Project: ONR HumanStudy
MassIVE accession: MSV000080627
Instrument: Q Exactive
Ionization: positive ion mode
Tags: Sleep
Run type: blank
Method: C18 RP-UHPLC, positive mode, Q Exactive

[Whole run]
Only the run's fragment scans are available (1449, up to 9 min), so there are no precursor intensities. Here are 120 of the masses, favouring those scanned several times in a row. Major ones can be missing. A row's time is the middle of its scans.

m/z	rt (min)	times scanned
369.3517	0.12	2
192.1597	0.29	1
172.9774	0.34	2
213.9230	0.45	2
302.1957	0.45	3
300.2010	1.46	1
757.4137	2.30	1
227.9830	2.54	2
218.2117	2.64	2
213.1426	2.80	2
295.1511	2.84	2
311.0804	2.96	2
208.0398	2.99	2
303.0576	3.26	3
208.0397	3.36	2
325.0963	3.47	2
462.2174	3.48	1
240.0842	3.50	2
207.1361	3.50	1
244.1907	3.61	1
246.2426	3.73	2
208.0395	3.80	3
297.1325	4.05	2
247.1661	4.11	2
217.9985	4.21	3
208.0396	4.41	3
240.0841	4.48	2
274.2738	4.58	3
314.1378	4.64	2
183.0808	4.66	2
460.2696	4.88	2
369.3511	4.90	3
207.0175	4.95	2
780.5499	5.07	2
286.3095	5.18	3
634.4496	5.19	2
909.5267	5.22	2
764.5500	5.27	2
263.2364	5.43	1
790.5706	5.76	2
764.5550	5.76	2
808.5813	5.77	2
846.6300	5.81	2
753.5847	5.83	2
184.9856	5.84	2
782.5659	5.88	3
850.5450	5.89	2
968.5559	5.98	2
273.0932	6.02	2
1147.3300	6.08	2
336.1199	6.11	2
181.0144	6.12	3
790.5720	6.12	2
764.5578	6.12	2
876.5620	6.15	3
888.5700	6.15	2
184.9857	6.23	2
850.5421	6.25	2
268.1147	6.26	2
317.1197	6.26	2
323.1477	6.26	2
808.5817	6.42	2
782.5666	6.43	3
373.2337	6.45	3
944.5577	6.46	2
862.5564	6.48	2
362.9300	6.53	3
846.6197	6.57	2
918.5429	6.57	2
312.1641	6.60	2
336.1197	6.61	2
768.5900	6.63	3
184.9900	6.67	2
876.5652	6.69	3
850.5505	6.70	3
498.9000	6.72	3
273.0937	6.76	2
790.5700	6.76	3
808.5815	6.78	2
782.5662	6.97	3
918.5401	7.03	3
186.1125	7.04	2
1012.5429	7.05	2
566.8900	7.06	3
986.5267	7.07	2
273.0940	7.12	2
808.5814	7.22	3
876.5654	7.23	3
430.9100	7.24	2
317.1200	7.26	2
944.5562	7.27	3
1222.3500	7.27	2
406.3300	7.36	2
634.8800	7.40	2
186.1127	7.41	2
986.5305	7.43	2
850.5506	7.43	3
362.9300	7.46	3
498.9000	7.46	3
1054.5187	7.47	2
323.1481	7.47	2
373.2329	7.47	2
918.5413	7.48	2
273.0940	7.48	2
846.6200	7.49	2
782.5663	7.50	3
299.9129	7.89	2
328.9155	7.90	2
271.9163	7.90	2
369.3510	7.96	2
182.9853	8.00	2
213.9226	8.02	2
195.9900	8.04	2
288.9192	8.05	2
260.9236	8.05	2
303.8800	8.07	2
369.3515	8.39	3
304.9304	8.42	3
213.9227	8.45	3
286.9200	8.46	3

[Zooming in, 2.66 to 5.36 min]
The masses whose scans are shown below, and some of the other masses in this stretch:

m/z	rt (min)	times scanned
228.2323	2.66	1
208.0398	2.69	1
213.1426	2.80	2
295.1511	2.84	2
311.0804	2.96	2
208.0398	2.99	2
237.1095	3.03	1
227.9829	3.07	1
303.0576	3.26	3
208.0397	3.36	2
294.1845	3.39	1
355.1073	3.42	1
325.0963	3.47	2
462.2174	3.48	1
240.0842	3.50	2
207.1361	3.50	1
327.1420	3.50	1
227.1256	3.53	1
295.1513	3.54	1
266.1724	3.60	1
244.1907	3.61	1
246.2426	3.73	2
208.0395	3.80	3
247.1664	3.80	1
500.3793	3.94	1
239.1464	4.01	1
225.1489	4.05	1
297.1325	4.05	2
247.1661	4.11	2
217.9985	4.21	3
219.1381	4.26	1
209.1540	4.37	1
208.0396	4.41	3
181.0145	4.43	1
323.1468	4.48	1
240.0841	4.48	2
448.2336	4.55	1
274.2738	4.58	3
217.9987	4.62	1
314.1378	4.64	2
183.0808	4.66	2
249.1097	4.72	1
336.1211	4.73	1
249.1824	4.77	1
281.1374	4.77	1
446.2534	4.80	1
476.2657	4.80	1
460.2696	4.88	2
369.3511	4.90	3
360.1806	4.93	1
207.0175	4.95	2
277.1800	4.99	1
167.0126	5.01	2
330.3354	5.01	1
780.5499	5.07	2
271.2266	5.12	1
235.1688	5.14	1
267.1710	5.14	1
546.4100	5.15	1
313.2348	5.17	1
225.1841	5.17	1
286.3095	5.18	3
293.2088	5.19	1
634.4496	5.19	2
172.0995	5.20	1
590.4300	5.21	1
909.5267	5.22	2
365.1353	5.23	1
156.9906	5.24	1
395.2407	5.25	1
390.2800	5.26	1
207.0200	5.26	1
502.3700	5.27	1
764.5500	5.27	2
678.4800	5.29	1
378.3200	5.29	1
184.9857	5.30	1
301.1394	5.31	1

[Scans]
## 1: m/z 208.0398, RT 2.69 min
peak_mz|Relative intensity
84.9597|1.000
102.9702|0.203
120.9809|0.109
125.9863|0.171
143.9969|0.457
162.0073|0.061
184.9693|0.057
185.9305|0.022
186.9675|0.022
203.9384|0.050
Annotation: Reads as calcium adduct ion (CaC7H10N3O2+).

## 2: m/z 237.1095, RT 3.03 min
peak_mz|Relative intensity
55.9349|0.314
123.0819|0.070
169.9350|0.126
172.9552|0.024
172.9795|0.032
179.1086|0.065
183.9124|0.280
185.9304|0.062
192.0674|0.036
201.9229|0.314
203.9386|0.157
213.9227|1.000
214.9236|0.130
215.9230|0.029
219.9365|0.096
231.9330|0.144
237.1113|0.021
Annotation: Likely inorganic or metal-containing ion.

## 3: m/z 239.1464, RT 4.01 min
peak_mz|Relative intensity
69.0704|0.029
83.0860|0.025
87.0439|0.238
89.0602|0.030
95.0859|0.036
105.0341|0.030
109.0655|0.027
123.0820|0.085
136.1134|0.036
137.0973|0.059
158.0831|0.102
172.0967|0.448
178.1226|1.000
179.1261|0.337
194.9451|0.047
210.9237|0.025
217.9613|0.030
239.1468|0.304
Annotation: Ion C13H20NO3+, likely [M+H]+ of C13H19NO3; structure open. The selected precursor is its M+1 isotope peak.

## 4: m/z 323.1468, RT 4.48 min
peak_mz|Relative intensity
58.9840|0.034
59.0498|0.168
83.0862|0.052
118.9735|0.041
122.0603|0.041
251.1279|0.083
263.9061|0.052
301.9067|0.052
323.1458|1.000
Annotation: Ion formula probably C15H24NaO6+. A better scan would help confirm this.
Peaks:
59.0498 C3H7O+
83.0862 C6H11+
118.9735 C4NaO3+
251.1279 C14H19O4+
323.1458 C15H24NaO6+ precursor

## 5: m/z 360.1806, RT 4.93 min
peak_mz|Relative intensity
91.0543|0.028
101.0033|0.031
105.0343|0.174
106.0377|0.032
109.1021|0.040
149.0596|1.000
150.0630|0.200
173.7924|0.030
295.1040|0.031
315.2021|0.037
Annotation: Ion formula probably C20H26NO5+.
Peaks:
105.0343 C7H5O+
149.0596 C9H9O2+

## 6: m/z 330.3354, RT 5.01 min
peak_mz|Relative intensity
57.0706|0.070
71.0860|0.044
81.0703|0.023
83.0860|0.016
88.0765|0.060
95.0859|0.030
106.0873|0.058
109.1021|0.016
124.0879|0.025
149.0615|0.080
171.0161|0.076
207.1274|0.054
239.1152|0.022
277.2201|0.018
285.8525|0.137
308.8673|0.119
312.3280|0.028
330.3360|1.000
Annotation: Composition C20H44NO2+; not identified further.

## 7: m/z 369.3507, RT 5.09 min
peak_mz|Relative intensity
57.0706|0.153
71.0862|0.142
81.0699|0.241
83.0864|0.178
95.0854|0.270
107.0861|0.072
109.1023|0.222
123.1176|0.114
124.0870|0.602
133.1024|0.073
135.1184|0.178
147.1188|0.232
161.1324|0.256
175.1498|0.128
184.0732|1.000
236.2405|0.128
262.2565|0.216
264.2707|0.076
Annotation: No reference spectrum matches. No confident formula.

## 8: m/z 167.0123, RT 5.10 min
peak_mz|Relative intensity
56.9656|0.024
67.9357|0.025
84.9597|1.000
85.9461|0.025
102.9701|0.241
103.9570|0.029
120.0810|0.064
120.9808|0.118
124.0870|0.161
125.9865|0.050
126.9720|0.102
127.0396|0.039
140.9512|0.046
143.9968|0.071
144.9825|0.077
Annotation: Reads as calcium adduct ion (CaC5H7N2O2+).

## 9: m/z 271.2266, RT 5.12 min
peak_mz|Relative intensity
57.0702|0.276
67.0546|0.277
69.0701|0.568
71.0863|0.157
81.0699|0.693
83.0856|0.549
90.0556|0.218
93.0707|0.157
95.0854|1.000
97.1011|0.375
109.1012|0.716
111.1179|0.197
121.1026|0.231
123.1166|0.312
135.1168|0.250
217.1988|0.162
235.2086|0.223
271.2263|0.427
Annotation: Ion C16H31O3+, likely [M+H]+ of C16H30O3; structure open.
Peaks:
57.0702 C4H9+
67.0546 C5H7+
69.0701 C5H9+
71.0863 C5H11+
81.0699 C6H9+
83.0856 C6H11+
93.0707 C7H9+
95.0854 C7H11+
97.1011 C7H13+
109.1012 C8H13+
123.1166 C9H15+
135.1168 C10H15+
271.2263 C16H31O3+ precursor

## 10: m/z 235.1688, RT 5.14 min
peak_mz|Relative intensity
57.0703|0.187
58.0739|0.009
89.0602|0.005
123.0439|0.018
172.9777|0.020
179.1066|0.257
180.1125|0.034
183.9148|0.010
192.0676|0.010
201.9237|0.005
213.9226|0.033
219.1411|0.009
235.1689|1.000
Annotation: Likely 3,5-Ditert-butyl-4-hydroxybenzaldehyde, CC(C)(C)c1cc(C=O)cc(C(C)(C)C)c1O (C15H22O2, [M+H]+).
Possible structures for C15H22O2 [M+H]+ (probability):
3,5-Ditert-butyl-4-hydroxybenzaldehyde, CC(C)(C)c1cc(C=O)cc(C(C)(C)C)c1O (87%)
3,5-Di-tert-butylsalicylaldehyde, CC(C)(C)c1cc(C=O)c(O)c(C(C)(C)C)c1 (6%)
none of these (7%)
Peaks:
57.0703 C4H9+ from *C(C)(C)C
123.0439 C7H7O2+
179.1066 C11H15O2+ from *c1cc(C=O)cc(C(C)(C)C)c1O
235.1689 C15H23O2+ precursor

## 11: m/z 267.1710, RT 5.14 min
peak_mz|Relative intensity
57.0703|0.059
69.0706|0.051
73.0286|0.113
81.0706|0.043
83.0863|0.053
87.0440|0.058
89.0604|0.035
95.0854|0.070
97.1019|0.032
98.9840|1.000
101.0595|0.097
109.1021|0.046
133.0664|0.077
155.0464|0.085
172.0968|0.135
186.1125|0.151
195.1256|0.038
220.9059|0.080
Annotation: Tentatively Tributyl phosphate, CCCCOP(=O)(OCCCC)OCCCC (C12H27O4P, [M+H]+).
Possible structures for C12H27O4P [M+H]+ (probability):
Tributyl phosphate, CCCCOP(=O)(OCCCC)OCCCC (62%)
Triisobutyl phosphate, CC(C)COP(=O)(OCC(C)C)OCC(C)C (4%)
none of these (34%)
Peaks:
57.0703 C4H9+
69.0706 C5H9+
81.0706 C6H9+
83.0863 C6H11+
95.0854 C7H11+
98.9840 H4O4P+
109.1021 C8H13+
155.0464 C4H12O4P+

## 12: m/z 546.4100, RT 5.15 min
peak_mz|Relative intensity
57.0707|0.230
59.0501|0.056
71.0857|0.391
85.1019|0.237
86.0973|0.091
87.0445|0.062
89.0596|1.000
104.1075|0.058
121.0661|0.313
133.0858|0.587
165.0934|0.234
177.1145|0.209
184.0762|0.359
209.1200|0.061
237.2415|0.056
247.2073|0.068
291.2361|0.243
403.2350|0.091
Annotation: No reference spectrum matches. No confident formula.

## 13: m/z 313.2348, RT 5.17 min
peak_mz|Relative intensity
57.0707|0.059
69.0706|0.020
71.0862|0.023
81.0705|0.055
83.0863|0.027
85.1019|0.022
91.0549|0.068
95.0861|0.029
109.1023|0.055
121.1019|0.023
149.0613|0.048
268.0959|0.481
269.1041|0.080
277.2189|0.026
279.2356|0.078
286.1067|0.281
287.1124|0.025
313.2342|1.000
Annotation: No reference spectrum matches. No confident formula.

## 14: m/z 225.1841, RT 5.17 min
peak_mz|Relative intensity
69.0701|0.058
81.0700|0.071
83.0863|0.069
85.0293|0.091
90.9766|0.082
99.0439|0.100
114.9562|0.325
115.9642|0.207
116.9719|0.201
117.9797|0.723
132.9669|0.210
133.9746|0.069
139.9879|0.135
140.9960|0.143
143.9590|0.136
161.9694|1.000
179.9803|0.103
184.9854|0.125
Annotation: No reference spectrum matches. No confident formula.

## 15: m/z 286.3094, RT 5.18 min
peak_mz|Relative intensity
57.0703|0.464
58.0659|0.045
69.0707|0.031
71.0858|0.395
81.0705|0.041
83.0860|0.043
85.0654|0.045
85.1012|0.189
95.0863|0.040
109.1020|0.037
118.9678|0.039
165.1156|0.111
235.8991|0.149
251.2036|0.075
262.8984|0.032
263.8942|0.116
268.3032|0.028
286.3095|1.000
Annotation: Ion formula probably C18H40NO+. A better scan would help confirm this.
Peaks:
57.0703 C4H9+
58.0659 C3H8N+
69.0707 C5H9+
71.0858 C5H11+
81.0705 C6H9+
83.0860 C6H11+
85.0654 C5H9O+
85.1012 C6H13+
95.0863 C7H11+
109.1020 C8H13+
286.3095 C18H40NO+ precursor

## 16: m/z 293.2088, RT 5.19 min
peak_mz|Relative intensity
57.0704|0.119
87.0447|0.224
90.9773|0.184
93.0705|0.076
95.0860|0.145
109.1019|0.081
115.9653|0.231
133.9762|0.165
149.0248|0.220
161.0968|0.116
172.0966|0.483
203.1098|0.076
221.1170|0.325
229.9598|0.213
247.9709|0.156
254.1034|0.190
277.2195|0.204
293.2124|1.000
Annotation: Comes out with scan 9, and together they fit one molecule, C16H30O3, as [M+H]+ there and [M+Na]+ here. From this scan alone: Ion formula probably C18H29O3+. A better scan would help confirm this.

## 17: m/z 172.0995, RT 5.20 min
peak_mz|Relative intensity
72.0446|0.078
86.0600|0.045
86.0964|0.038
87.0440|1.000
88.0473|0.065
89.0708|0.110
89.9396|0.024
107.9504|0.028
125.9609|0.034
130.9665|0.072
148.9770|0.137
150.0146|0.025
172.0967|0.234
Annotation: Ion formula probably C8H14NO3+.
Peaks:
72.0446 C3H6NO+
86.0600 C4H8NO+
87.0440 C4H7O2+
172.0967 C8H14NO3+ precursor

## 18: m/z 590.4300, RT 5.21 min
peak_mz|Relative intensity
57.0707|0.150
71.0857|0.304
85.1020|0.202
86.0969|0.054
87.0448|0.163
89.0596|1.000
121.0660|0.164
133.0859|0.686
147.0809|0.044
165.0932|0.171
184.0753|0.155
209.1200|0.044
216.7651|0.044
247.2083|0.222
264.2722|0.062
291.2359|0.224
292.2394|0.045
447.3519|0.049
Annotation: Tentatively CCCCCCCCCc1ccc(OCCOCCOCCOCCOCCOCCOCCOCCO)cc1 or a related isomer (C31H56O9, [M+NH4]+). Likely class: Phenol ethers.
Possible structures for C31H56O9 [M+NH4]+ (probability):
CCCCCCCCCc1ccc(OCCOCCOCCOCCOCCOCCOCCOCCO)cc1 (42%)
CCCCCCC(C)(C)c1ccc(OCCOCCOCCOCCOCCOCCOCCOCCO)cc1 (7%)
CCC(C)CCC(CC)c1ccc(OCCOCCOCCOCCOCCOCCOCCOCCO)cc1 (3%)
none of these (48%)
Peaks:
57.0707 C4H9+
71.0857 C5H11+
85.1020 C6H13+
87.0448 C4H7O2+
147.0809 C10H11O+
184.0753 C12H10NO+

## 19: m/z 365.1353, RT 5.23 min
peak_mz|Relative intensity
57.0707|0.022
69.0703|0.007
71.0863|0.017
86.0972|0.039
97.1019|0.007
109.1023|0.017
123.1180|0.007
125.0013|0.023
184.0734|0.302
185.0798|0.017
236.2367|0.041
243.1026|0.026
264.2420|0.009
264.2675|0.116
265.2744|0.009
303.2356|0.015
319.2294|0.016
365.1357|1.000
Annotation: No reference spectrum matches. No confident formula.

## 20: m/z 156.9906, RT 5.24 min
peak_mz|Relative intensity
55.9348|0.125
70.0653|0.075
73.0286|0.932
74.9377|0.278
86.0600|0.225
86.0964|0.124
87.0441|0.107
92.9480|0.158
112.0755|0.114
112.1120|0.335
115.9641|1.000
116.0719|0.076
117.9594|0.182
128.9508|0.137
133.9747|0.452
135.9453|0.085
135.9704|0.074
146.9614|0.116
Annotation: Likely inorganic or metal-containing ion. A better scan would help confirm this.

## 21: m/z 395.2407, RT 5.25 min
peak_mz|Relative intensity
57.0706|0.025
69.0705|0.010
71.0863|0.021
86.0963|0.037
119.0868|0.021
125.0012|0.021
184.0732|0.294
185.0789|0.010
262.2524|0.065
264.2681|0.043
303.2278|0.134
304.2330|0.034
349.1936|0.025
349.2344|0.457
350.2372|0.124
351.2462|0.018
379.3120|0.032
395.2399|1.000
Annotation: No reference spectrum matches. No confident formula. Losses from the precursor: CH2O2 to 349.2344.

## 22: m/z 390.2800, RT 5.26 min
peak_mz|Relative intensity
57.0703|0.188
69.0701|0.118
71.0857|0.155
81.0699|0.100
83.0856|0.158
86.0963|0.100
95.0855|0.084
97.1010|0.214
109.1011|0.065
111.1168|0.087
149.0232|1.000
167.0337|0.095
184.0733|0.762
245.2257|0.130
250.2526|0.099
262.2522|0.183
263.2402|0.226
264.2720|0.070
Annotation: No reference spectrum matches. No confident formula.

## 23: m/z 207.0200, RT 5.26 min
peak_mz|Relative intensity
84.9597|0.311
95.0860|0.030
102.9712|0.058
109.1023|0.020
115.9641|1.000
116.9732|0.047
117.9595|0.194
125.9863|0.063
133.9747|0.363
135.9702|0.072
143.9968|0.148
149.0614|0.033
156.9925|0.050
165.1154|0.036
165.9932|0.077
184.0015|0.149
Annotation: Likely inorganic or metal-containing ion.

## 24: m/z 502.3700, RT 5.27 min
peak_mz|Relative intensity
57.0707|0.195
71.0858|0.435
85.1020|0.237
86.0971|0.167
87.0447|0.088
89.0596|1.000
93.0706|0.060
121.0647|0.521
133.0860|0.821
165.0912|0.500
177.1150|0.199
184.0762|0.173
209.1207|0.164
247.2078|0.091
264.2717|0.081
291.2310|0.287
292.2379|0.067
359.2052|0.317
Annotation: Ion C27H52NO7+, likely [M+NH4]+ of C27H48O7; structure open.
Possible structures for C27H48O7 [M+NH4]+ (probability):
CCCCCCC(C)(C)c1ccc(OCCOCCOCCOCCOCCOCCO)cc1 (21%)
CCCCCCCCCc1ccc(OCCOCCOCCOCCOCCOCCO)cc1 (14%)
none of these (65%)
Peaks:
57.0707 C4H9+
71.0858 C5H11+
85.1020 C6H13+
87.0447 C4H7O2+
93.0706 C7H9+
121.0647 C8H9O+
165.0912 C10H13O2+
184.0762 C12H10NO+
209.1207 C15H15N+•
359.2052 C18H31O7+

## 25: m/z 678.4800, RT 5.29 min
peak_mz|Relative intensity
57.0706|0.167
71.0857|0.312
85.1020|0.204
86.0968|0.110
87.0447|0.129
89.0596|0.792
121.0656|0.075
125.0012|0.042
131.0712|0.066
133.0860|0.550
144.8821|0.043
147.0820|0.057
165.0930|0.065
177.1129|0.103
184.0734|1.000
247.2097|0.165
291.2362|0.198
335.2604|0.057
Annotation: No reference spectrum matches. No confident formula.

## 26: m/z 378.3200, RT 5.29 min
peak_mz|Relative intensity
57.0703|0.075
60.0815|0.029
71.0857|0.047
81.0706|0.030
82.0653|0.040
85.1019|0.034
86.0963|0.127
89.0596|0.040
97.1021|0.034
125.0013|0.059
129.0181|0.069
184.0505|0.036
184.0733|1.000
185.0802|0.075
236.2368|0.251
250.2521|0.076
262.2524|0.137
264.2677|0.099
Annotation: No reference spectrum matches. No confident formula.

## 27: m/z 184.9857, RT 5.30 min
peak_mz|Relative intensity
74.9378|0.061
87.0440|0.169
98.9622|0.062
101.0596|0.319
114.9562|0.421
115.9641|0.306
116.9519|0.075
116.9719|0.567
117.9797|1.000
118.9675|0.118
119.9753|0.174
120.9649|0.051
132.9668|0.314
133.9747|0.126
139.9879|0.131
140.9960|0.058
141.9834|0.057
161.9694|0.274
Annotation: Likely inorganic or metal-containing ion.

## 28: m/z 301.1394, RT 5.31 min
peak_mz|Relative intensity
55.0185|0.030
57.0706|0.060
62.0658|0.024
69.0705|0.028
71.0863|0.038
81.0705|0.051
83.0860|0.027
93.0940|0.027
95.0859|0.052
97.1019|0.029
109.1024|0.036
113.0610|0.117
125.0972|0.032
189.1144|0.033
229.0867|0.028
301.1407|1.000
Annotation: Ion C16H22NaO4+, likely [M+Na]+ of C16H22O4; structure open. A better scan would help confirm this.
Peaks:
55.0185 C3H3O+
57.0706 C4H9+
69.0705 C5H9+
71.0863 C5H11+
81.0705 C6H9+
83.0860 C6H11+
95.0859 C7H11+
97.1019 C7H13+
301.1407 C16H22NaO4+ precursor

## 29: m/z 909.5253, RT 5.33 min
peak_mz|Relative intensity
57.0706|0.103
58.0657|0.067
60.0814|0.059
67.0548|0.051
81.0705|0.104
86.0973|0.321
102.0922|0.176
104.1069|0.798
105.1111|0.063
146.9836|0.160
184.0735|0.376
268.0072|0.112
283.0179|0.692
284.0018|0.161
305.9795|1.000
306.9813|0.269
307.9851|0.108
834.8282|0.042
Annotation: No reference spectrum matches. No confident formula.

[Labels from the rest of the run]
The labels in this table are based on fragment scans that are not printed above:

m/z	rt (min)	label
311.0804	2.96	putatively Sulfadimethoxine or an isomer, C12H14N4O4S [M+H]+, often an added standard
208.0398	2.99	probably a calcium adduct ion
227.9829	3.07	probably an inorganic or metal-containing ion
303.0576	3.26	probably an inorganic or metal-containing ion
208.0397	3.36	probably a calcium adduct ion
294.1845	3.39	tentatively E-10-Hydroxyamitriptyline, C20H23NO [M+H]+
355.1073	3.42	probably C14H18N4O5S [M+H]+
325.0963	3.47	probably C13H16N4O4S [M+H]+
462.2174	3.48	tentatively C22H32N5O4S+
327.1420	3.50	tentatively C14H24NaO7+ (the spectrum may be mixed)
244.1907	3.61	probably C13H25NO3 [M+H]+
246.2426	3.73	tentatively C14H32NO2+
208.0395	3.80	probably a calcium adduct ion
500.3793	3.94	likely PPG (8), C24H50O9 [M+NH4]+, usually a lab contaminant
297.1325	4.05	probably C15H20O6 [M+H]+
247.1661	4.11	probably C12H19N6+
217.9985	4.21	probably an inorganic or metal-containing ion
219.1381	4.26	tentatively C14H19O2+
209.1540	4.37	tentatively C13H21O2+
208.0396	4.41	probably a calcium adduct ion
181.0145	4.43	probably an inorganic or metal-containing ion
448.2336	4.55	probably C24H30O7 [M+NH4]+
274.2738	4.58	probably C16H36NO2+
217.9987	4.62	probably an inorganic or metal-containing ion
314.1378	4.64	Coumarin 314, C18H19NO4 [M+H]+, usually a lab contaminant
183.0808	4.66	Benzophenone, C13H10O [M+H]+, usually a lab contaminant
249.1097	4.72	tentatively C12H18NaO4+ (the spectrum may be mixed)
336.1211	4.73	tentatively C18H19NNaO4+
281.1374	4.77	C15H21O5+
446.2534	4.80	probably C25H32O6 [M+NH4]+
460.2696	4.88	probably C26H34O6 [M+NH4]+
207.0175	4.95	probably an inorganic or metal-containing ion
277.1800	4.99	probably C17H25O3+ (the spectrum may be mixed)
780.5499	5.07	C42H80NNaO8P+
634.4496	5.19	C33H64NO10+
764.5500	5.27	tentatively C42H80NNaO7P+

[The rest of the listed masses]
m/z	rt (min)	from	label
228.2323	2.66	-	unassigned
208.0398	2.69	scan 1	probably a calcium adduct ion
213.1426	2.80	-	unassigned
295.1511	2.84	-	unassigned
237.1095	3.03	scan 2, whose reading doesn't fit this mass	unassigned
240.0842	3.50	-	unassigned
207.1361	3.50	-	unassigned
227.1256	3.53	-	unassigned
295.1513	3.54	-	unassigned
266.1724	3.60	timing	probably [M+Na]+ of the molecule that gives 244.1907 (C13H25NO3)
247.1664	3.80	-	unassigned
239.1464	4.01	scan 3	perhaps an isotope peak of C13H20NO3+
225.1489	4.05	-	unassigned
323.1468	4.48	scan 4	tentatively C15H24NaO6+
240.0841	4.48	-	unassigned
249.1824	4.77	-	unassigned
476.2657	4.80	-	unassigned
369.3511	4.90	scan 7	unassigned
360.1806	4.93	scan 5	tentatively C20H26NO5+
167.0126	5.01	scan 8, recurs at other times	probably a calcium adduct ion (perhaps background, or a peak's tail)
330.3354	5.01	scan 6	probably C20H44NO2+
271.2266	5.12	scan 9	probably C16H30O3 [M+H]+
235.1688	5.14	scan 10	likely 3,5-Ditert-butyl-4-hydroxybenzaldehyde, C15H22O2 [M+H]+, usually a lab contaminant
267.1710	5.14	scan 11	tentatively Tributyl phosphate, C12H27O4P [M+H]+, usually a lab contaminant
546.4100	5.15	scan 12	unassigned
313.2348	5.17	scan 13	unassigned
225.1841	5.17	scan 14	unassigned
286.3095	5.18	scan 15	tentatively C18H40NO+
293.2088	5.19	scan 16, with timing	tentatively C18H29O3+, though it may just be [M+Na]+ of the molecule that gives 271.2266 (C16H30O3)
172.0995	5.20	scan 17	tentatively C8H14NO3+
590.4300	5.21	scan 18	tentatively CCCCCCCCCc1ccc(OCCOCCOCCOCCOCCOCCOCCOCCO)cc1 or an isomer, C31H56O9 [M+NH4]+, usually a lab contaminant
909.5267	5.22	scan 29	unassigned
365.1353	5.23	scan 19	unassigned
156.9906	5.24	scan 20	probably an inorganic or metal-containing ion
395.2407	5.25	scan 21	unassigned
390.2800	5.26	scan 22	unassigned
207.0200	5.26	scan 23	probably an inorganic or metal-containing ion
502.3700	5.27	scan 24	probably C27H48O7 [M+NH4]+
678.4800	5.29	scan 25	unassigned
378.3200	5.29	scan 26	unassigned
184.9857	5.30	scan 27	probably an inorganic or metal-containing ion
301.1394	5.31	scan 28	probably C16H22O4 [M+Na]+

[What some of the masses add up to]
- At 3.61 min, 2 masses probably come from one molecule, C13H25NO3: 244.1907 [M+H]+ and 266.1724 [M+Na]+.